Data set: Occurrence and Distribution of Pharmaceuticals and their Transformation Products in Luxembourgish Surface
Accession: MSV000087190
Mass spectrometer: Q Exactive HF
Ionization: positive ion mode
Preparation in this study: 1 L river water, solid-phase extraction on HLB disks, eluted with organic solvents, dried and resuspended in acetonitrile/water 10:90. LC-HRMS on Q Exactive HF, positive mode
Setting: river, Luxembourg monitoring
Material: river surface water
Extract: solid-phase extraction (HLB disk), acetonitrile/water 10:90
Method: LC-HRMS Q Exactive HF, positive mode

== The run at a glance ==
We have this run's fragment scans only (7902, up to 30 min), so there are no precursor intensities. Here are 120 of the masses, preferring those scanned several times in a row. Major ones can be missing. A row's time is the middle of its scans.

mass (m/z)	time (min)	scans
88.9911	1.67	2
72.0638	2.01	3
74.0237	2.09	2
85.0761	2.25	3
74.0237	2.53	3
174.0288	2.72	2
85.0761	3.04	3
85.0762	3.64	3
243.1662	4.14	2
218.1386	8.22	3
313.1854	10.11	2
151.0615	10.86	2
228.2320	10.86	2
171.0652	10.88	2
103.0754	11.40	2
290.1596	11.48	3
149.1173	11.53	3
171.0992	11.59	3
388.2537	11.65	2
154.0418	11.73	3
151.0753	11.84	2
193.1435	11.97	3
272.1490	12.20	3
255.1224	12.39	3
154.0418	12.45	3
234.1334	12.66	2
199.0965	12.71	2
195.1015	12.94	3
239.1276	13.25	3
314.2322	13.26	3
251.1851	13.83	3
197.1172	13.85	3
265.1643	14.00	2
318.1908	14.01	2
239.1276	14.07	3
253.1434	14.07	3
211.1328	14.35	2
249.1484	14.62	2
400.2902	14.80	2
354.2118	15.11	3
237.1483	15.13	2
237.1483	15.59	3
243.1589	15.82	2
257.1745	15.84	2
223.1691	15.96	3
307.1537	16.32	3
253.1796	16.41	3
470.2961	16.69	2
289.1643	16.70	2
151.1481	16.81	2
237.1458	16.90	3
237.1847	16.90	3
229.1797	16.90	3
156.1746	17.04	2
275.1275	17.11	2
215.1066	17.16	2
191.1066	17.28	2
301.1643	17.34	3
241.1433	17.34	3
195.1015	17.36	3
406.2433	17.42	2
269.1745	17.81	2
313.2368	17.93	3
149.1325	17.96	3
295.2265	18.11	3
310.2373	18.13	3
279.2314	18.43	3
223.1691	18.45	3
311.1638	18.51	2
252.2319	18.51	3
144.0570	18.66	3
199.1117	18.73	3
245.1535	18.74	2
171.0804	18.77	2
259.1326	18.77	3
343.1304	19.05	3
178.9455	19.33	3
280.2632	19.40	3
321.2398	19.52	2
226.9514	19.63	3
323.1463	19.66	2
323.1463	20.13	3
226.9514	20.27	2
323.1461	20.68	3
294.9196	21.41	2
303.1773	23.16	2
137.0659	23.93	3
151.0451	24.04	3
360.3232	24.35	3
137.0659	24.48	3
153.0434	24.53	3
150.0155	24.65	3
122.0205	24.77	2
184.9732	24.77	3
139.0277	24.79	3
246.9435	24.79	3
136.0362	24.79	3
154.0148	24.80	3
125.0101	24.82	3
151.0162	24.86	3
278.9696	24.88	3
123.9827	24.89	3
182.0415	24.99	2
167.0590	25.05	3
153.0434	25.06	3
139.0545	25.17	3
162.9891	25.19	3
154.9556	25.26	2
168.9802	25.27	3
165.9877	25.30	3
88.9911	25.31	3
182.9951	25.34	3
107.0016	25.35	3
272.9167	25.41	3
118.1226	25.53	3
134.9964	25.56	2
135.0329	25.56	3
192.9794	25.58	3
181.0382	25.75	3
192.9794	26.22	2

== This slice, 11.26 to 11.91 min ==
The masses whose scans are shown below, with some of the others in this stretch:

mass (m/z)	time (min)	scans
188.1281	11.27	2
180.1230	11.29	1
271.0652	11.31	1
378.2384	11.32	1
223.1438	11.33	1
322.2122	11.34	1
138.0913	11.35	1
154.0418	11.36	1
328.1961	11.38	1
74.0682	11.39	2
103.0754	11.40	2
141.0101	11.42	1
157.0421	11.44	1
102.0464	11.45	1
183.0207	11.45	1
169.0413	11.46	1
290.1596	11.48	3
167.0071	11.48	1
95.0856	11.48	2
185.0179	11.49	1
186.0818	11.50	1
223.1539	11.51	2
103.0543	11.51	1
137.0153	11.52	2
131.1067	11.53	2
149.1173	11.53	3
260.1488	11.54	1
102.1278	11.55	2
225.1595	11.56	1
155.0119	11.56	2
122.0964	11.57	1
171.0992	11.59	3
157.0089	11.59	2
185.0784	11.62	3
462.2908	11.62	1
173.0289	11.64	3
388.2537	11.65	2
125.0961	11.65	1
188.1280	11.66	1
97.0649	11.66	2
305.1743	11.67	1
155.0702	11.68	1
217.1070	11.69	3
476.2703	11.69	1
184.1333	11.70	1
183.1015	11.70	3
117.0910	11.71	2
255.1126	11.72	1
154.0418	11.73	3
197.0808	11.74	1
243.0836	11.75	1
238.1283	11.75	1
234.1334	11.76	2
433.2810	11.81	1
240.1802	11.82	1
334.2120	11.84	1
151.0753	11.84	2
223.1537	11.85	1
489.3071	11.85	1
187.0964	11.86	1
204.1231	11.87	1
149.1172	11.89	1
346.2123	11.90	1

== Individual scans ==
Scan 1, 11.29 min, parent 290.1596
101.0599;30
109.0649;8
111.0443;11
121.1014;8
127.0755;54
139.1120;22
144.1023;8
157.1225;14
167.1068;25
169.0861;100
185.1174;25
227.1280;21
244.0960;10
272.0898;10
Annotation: Ion C13H24NO6+, likely [M+NH4]+ of C13H20O6; structure open. Estimated probability 0.90.
Candidates for C13H20O6 [M+NH4]+, with the chance of each:
  6,8-dioxotridecanedioic acid, O=C(O)CCCCC(=O)CC(=O)CCCCC(=O)O: 0.05
  CCC1CC(=O)OC(C)CC(=O)OC(C)CC(=O)O1: 0.03
  CC(C)(CC(=O)CC(=O)CC(C)(C)C(=O)O)C(=O)O (in silico): 0.03
  none of these: 0.89
Fragment ions:
  m/z 227.1280 C12H19O4+ loss of CH5NO2
  m/z 185.1174 C10H17O3+ loss of C3H7NO3
  m/z 169.0861 C9H13O3+ loss of C4H11NO3
  m/z 167.1068 C10H15O2+ loss of C3H9NO4
  m/z 157.1225 C9H17O2+ loss of C4H7NO4
  m/z 139.1120 C9H15O+ loss of C4H9NO5
  m/z 127.0755 C7H11O2+ loss of C6H13NO4
  m/z 121.1014 C9H13+ loss of C4H11NO6
  m/z 111.0443 C6H7O2+ loss of C7H17NO4
  m/z 109.0649 C7H9O+ loss of C6H15NO5
  m/z 101.0599 C5H9O2+ loss of C8H15NO4

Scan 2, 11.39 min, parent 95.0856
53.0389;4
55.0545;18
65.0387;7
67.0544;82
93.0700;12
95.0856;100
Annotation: Composition C7H11+; not identified further. Estimated probability 1.00.
Candidates for C7H12O [M+H-H2O]+, with the chance of each:
  2E,4Z-Heptadien-1-ol, CCC=CC=CCO: 0.11
  none of these: 0.89
Fragment ions:
  m/z 95.0856 precursor
  m/z 67.0544 C5H7+ loss of C2H4
  m/z 65.0387 C5H5+ loss of C2H6
  m/z 55.0545 C4H7+ loss of C3H4
  m/z 53.0389 C4H5+ loss of C3H6

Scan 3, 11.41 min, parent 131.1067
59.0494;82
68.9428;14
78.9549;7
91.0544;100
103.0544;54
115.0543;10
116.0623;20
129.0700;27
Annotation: Ion C7H15O2+, likely [M+H]+ of C7H14O2; structure open.

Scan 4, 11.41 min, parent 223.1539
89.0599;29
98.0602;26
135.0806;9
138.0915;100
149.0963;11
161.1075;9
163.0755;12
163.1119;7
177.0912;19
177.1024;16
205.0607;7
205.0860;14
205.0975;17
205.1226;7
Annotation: Composition C10H23O5+; not identified further. This scan alone may not settle the call. Some main peaks are unassigned, so the spectrum may be mixed.

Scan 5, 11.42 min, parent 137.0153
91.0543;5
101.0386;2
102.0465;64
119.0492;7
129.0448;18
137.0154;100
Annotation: Tentative composition C8H6Cl+. Estimated probability 0.50.
Fragment ions:
  m/z 137.0154 precursor
  m/z 102.0465 C8H6+•

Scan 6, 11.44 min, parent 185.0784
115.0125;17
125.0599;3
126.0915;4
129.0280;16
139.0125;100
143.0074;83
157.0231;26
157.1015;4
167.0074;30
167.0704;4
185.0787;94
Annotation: Tentative composition C7H14NaO4+. This ion alone may not settle the call. Some main peaks are unassigned, so the spectrum may be mixed.

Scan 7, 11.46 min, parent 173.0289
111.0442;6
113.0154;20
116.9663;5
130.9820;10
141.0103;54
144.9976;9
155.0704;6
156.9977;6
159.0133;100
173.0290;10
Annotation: No formula scored well. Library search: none.

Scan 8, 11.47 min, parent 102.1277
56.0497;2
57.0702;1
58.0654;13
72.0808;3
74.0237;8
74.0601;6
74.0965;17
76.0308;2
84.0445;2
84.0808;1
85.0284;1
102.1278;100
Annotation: Ion C6H16N+, likely [M+H]+ of C6H15N; structure open. Estimated probability 0.98. Likely class: Organonitrogen compounds.
Candidates for C6H15N [M+H]+, with the chance of each:
  Triethylamine, CCN(CC)CC: 0.57
  hexylamine, CCCCCCN: 0.04
  none of these: 0.39
Fragment ions:
  m/z 102.1278 precursor
  m/z 74.0965 C4H12N+ loss of C2H4
  m/z 72.0808 C4H10N+ loss of C2H6
  m/z 58.0654 C3H8N+ loss of C3H8
  m/z 57.0702 C4H9+ loss of C2H7N

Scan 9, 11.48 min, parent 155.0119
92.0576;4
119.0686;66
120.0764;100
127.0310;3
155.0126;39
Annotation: Likely iron adduct ion: FeCH11N2O3+. This scan alone may not settle the call. Estimated probability 0.95.

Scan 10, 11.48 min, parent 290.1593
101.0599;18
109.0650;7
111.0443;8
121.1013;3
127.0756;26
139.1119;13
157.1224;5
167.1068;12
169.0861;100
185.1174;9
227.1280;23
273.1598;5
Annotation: Ion C13H24NO6+, likely [M+NH4]+ of C13H20O6; structure open. Estimated probability 0.92.
Candidates for C13H20O6 [M+NH4]+, with the chance of each:
  6,8-dioxotridecanedioic acid, O=C(O)CCCCC(=O)CC(=O)CCCCC(=O)O: 0.05
  CCC1CC(=O)OC(C)CC(=O)OC(C)CC(=O)O1: 0.03
  CC(C)(CC(=O)CC(=O)CC(C)(C)C(=O)O)C(=O)O (in silico): 0.03
  none of these: 0.89
Fragment ions:
  m/z 227.1280 C12H19O4+ loss of CH5NO2
  m/z 185.1174 C10H17O3+ loss of C3H7NO3
  m/z 169.0861 C9H13O3+ loss of C4H11NO3
  m/z 167.1068 C10H15O2+ loss of C3H9NO4
  m/z 157.1224 C9H17O2+ loss of C4H7NO4
  m/z 139.1119 C9H15O+ loss of C4H9NO5
  m/z 127.0756 C7H11O2+ loss of C6H13NO4
  m/z 111.0443 C6H7O2+ loss of C7H17NO4
  m/z 109.0650 C7H9O+ loss of C6H15NO5
  m/z 101.0599 C5H9O2+ loss of C8H15NO4

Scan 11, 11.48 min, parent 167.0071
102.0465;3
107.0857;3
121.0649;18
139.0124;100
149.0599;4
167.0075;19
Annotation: Neutral losses: CO to 139.0124. No formula scored well. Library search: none.

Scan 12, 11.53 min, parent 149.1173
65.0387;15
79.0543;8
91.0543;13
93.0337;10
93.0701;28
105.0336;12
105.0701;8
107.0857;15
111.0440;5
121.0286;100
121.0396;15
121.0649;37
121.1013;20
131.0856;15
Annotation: No formula scored well. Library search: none.

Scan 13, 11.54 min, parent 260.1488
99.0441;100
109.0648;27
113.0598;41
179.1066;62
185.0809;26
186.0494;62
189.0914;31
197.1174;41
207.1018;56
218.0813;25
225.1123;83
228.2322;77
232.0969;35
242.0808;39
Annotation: Tentative composition C12H22NO5+. Estimated probability 0.60.
Fragment ions:
  m/z 225.1123 C12H17O4+ loss of H2O + NH3
  m/z 207.1018 C12H15O3+ loss of 2 H2O + NH3
  m/z 197.1174 C11H17O3+ loss of CH5NO2
  m/z 189.0914 C12H13O2+
  m/z 185.0809 C9H13O4+ loss of C3H9NO
  m/z 179.1066 C11H15O2+
  m/z 113.0598 C6H9O2+ loss of C6H13NO3
  m/z 109.0648 C7H9O+ loss of C5H13NO4
  m/z 99.0441 C5H7O2+ loss of C7H15NO3

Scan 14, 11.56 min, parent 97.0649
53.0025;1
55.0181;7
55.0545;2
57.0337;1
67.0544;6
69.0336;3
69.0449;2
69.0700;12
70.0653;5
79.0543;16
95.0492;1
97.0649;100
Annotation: Neutral losses: H2O to 79.0543, CO to 69.0700, CH2O to 67.0544, C3H6 to 55.0181. Fragments with one fitting formula: 95.0492 C6H7O+, 79.0543 C6H7+, 69.0700 C5H9+, 69.0449 C3H5N2+, 69.0336 C4H5O+, 67.0544 C5H7+, 55.0545 C4H7+, 55.0181 C3H3O+. No formula scored well. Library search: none.

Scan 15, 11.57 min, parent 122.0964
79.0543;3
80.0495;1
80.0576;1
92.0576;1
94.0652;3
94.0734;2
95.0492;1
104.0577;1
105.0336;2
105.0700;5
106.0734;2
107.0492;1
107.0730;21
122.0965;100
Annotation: Ion C8H12N+, likely [M+H]+ of C8H11N; structure open. Estimated probability 0.97.
Candidates for C8H11N [M+H]+, with the chance of each:
  2,5-Xylidine, Cc1ccc(C)c(N)c1: 0.32
  3,5-Xylidine, Cc1cc(C)cc(N)c1: 0.11
  2,4-Dimethylaniline, Cc1ccc(N)c(C)c1: 0.11
  none of these: 0.46
Fragment ions:
  m/z 122.0965 precursor
  m/z 107.0730 C7H9N+•
  m/z 105.0700 C8H9+ loss of NH3
  m/z 94.0652 C6H8N+ loss of C2H4
  m/z 80.0495 C5H6N+ loss of C3H6
  m/z 79.0543 C6H7+ loss of C2H5N

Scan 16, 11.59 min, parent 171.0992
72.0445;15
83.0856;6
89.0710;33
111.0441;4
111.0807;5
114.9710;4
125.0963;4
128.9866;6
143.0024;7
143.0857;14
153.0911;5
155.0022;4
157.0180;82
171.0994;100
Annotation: Fragments with one fitting formula: 111.0441 C6H7O2+. No formula scored well. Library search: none.

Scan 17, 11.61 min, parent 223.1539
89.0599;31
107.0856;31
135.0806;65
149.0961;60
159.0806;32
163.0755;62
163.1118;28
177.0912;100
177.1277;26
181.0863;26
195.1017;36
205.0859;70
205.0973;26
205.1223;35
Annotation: Fragments with one fitting formula: 89.0599 C4H9O2+. No formula scored well. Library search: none.

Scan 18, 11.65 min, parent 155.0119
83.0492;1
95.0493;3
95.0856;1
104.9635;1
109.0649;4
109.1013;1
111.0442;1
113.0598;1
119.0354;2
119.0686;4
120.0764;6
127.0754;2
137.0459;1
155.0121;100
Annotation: Likely iron adduct ion: FeCH11N2O3+. This scan alone may not settle the call. Estimated probability 0.95.

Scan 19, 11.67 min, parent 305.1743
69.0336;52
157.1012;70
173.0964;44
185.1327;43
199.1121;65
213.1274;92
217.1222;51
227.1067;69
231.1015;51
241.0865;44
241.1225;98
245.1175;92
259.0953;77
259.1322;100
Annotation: Tentative composition C18H25O4+. Estimated probability 0.61.
Fragment ions:
  m/z 259.1322 C16H19O3+ loss of C2H6O
  m/z 245.1175 C15H17O3+ loss of C3H8O
  m/z 241.1225 C16H17O2+
  m/z 231.1015 C14H15O3+ loss of C4H10O
  m/z 227.1067 C15H15O2+
  m/z 217.1222 C14H17O2+ loss of C4H8O2
  m/z 213.1274 C15H17O+ loss of C3H8O3
  m/z 199.1121 C14H15O+ loss of C4H10O3
  m/z 185.1327 C14H17+ loss of C4H8O4
  m/z 173.0964 C12H13O+ loss of C6H12O3
  m/z 157.1012 C12H13+ loss of C6H12O4
  m/z 69.0336 C4H5O+

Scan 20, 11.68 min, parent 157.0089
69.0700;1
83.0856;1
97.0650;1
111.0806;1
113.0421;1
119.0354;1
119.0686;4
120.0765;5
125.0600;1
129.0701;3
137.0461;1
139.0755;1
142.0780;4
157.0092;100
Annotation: No formula scored well. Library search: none.

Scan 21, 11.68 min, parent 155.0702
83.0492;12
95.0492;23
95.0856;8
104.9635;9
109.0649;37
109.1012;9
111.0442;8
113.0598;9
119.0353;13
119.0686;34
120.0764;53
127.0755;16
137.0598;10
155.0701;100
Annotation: Tentative composition C8H11O3+. May be an in-source fragment. Estimated probability 0.86.
Fragment ions:
  m/z 155.0701 precursor
  m/z 137.0598 C8H9O2+ loss of H2O
  m/z 127.0755 C7H11O2+ loss of CO
  m/z 113.0598 C6H9O2+ loss of C2H2O
  m/z 111.0442 C6H7O2+ loss of C2H4O
  m/z 109.0649 C7H9O+ loss of CH2O2
  m/z 95.0492 C6H7O+ loss of C2H4O2
  m/z 83.0492 C5H7O+ loss of C3H4O2

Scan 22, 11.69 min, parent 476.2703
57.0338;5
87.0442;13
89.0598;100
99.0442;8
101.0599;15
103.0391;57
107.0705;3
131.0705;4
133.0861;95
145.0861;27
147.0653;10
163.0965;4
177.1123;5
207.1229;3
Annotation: Ion C19H42NO12+, likely [M+NH4]+ of C19H38O12; structure open. Estimated probability 0.86.
Fragment ions:
  m/z 177.1123 C8H17O4+
  m/z 147.0653 C6H11O4+
  m/z 145.0861 C7H13O3+
  m/z 133.0861 C6H13O3+
  m/z 131.0705 C6H11O3+
  m/z 103.0391 C4H7O3+
  m/z 101.0599 C5H9O2+
  m/z 99.0442 C5H7O2+
  m/z 89.0598 C4H9O2+
  m/z 87.0442 C4H7O2+
  m/z 57.0338 C3H5O+

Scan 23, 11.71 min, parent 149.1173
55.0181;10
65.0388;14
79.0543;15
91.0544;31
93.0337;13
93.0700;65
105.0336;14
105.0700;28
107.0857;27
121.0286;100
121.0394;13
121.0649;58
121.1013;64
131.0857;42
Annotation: Composition C7H17O3+; not identified further. This ion alone may not settle the call.

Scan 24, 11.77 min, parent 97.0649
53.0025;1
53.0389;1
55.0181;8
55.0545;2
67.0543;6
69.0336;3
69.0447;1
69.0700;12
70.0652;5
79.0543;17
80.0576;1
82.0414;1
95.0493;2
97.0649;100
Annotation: Neutral losses: H2O to 79.0543, CO to 69.0700, CH2O to 67.0543, C3H6 to 55.0181. Fragments with one fitting formula: 95.0493 C6H7O+, 79.0543 C6H7+, 69.0700 C5H9+, 69.0447 C3H5N2+, 69.0336 C4H5O+, 67.0543 C5H7+, 55.0545 C4H7+, 55.0181 C3H3O+. No formula scored well. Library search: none.

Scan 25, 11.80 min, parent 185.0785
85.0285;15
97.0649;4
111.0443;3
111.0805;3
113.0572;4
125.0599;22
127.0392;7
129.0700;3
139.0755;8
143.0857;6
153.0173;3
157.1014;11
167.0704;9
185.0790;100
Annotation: Tentative composition C7H14NaO4+. This ion alone may not settle the call.

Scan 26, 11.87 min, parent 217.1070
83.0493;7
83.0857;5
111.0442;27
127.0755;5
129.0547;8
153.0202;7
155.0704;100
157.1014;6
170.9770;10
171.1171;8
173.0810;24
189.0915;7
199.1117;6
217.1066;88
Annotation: Ion C10H17O5+, likely [M+H]+ of C10H16O5; structure open. Estimated probability 0.78.
Candidates, with the chance of each:
  Lactone G (AA-DEG), O=C1CCCCC(=O)OCCOCCO1 as [M+H]+: 0.21
  bis(2-hydroxyethyl) hexanedioate, O=C(CCCCC(=O)OCCO)OCCO as [M+H-H2O]+: 0.06
  none of these: 0.73
Fragment ions:
  m/z 217.1066 precursor
  m/z 173.0810 C8H13O4+ loss of C2H4O
  m/z 155.0704 C8H11O3+ loss of C2H6O2
  m/z 129.0547 C6H9O3+ loss of C4H8O2
  m/z 127.0755 C7H11O2+ loss of C3H6O3
  m/z 111.0442 C6H7O2+ loss of C4H10O3
  m/z 83.0857 C6H11+ loss of C4H6O5
  m/z 83.0493 C5H7O+ loss of C5H10O4

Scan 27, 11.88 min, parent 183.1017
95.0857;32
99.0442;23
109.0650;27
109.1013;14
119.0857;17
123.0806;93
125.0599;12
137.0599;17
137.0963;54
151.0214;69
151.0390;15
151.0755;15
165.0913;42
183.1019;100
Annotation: Ion C10H15O3+, likely [M+H]+ of C10H14O3; structure open. Estimated probability 0.80.
Fragment ions:
  m/z 183.1019 precursor
  m/z 165.0913 C10H13O2+ loss of H2O
  m/z 151.0755 C9H11O2+ loss of CH4O
  m/z 137.0963 C9H13O+ loss of CH2O2
  m/z 137.0599 C8H9O2+ loss of C2H6O
  m/z 125.0599 C7H9O2+ loss of C3H6O
  m/z 123.0806 C8H11O+ loss of C2H4O2
  m/z 119.0857 C9H11+ loss of CH2O2 + H2O
  m/z 109.1013 C8H13+ loss of C2H2O3
  m/z 109.0650 C7H9O+ loss of C3H6O2
  m/z 99.0442 C5H7O2+ loss of C5H8O
  m/z 95.0857 C7H11+ loss of C3H4O3

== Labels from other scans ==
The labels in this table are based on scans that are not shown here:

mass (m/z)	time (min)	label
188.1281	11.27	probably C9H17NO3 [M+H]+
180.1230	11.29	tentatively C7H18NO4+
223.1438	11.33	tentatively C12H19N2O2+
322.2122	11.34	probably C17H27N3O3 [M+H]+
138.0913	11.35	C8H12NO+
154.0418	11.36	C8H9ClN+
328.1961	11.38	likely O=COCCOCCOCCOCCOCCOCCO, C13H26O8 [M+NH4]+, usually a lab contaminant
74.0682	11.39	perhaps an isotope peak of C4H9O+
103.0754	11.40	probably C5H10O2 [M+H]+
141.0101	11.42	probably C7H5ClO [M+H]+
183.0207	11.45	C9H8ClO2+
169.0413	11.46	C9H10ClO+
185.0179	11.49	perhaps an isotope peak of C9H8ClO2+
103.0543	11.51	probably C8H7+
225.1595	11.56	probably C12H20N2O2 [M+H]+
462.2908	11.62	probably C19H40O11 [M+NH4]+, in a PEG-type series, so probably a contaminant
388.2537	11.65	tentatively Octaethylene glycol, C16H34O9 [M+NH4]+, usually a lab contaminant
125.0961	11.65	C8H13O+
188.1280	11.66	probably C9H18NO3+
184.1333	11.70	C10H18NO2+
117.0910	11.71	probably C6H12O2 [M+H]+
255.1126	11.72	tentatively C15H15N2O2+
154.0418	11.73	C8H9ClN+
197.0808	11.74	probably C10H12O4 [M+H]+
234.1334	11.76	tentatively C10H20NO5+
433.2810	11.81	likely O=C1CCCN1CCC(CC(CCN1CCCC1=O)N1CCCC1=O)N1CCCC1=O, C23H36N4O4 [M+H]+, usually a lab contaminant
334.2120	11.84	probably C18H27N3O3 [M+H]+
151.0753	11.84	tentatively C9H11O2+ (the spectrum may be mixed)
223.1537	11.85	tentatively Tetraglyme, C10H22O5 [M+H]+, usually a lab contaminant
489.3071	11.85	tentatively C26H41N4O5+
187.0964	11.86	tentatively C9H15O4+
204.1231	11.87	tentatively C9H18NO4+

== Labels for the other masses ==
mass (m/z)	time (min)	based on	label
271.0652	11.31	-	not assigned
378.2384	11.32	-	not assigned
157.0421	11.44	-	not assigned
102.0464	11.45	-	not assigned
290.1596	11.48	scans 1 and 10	probably C13H20O6 [M+NH4]+
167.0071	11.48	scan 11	not assigned
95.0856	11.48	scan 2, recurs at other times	C7H11+ (perhaps background, or a peak's tail)
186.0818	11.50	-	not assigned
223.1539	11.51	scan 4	probably C10H23O5+ (the spectrum may be mixed)
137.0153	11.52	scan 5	tentatively C8H6Cl+
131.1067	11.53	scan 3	probably C7H14O2 [M+H]+
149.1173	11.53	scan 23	probably C7H17O3+, in a PEG-type series, so probably a contaminant
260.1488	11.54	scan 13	tentatively C12H22NO5+
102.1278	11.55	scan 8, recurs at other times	probably C6H15N [M+H]+ (perhaps background, or a peak's tail)
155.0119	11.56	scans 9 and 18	probably an iron adduct ion
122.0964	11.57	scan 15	probably C8H11N [M+H]+
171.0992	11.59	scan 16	not assigned
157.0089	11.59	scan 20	not assigned
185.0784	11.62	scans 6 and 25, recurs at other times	tentatively C7H14NaO4+ (the spectrum may be mixed) (perhaps background, or a peak's tail)
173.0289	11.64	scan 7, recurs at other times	not assigned (perhaps background, or a peak's tail)
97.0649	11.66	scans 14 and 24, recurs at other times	not assigned (perhaps background, or a peak's tail)
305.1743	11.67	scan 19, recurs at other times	tentatively C18H25O4+ (perhaps background, or a peak's tail)
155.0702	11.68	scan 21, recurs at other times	tentatively C8H11O3+ (perhaps background, or a peak's tail)
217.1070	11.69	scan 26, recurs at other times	probably C10H16O5 [M+H]+ (perhaps background, or a peak's tail)
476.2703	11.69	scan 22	probably C19H38O12 [M+NH4]+
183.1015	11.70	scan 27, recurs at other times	probably C10H14O3 [M+H]+ (perhaps background, or a peak's tail)
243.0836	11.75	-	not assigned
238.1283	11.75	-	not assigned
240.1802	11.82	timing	probably [M+NH4]+ of the molecule that gives 223.1537 (tentatively Tetraglyme), usually a lab contaminant
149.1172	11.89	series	likely an ethoxylated polymer, in a series 44.026 Da apart in neutral mass
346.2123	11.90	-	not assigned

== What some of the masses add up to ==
- At 11.85 min, 2 masses probably come from one molecule, tentatively Tetraglyme (C10H22O5), usually a lab contaminant: 223.1537 [M+H]+ and 240.1802 [M+NH4]+.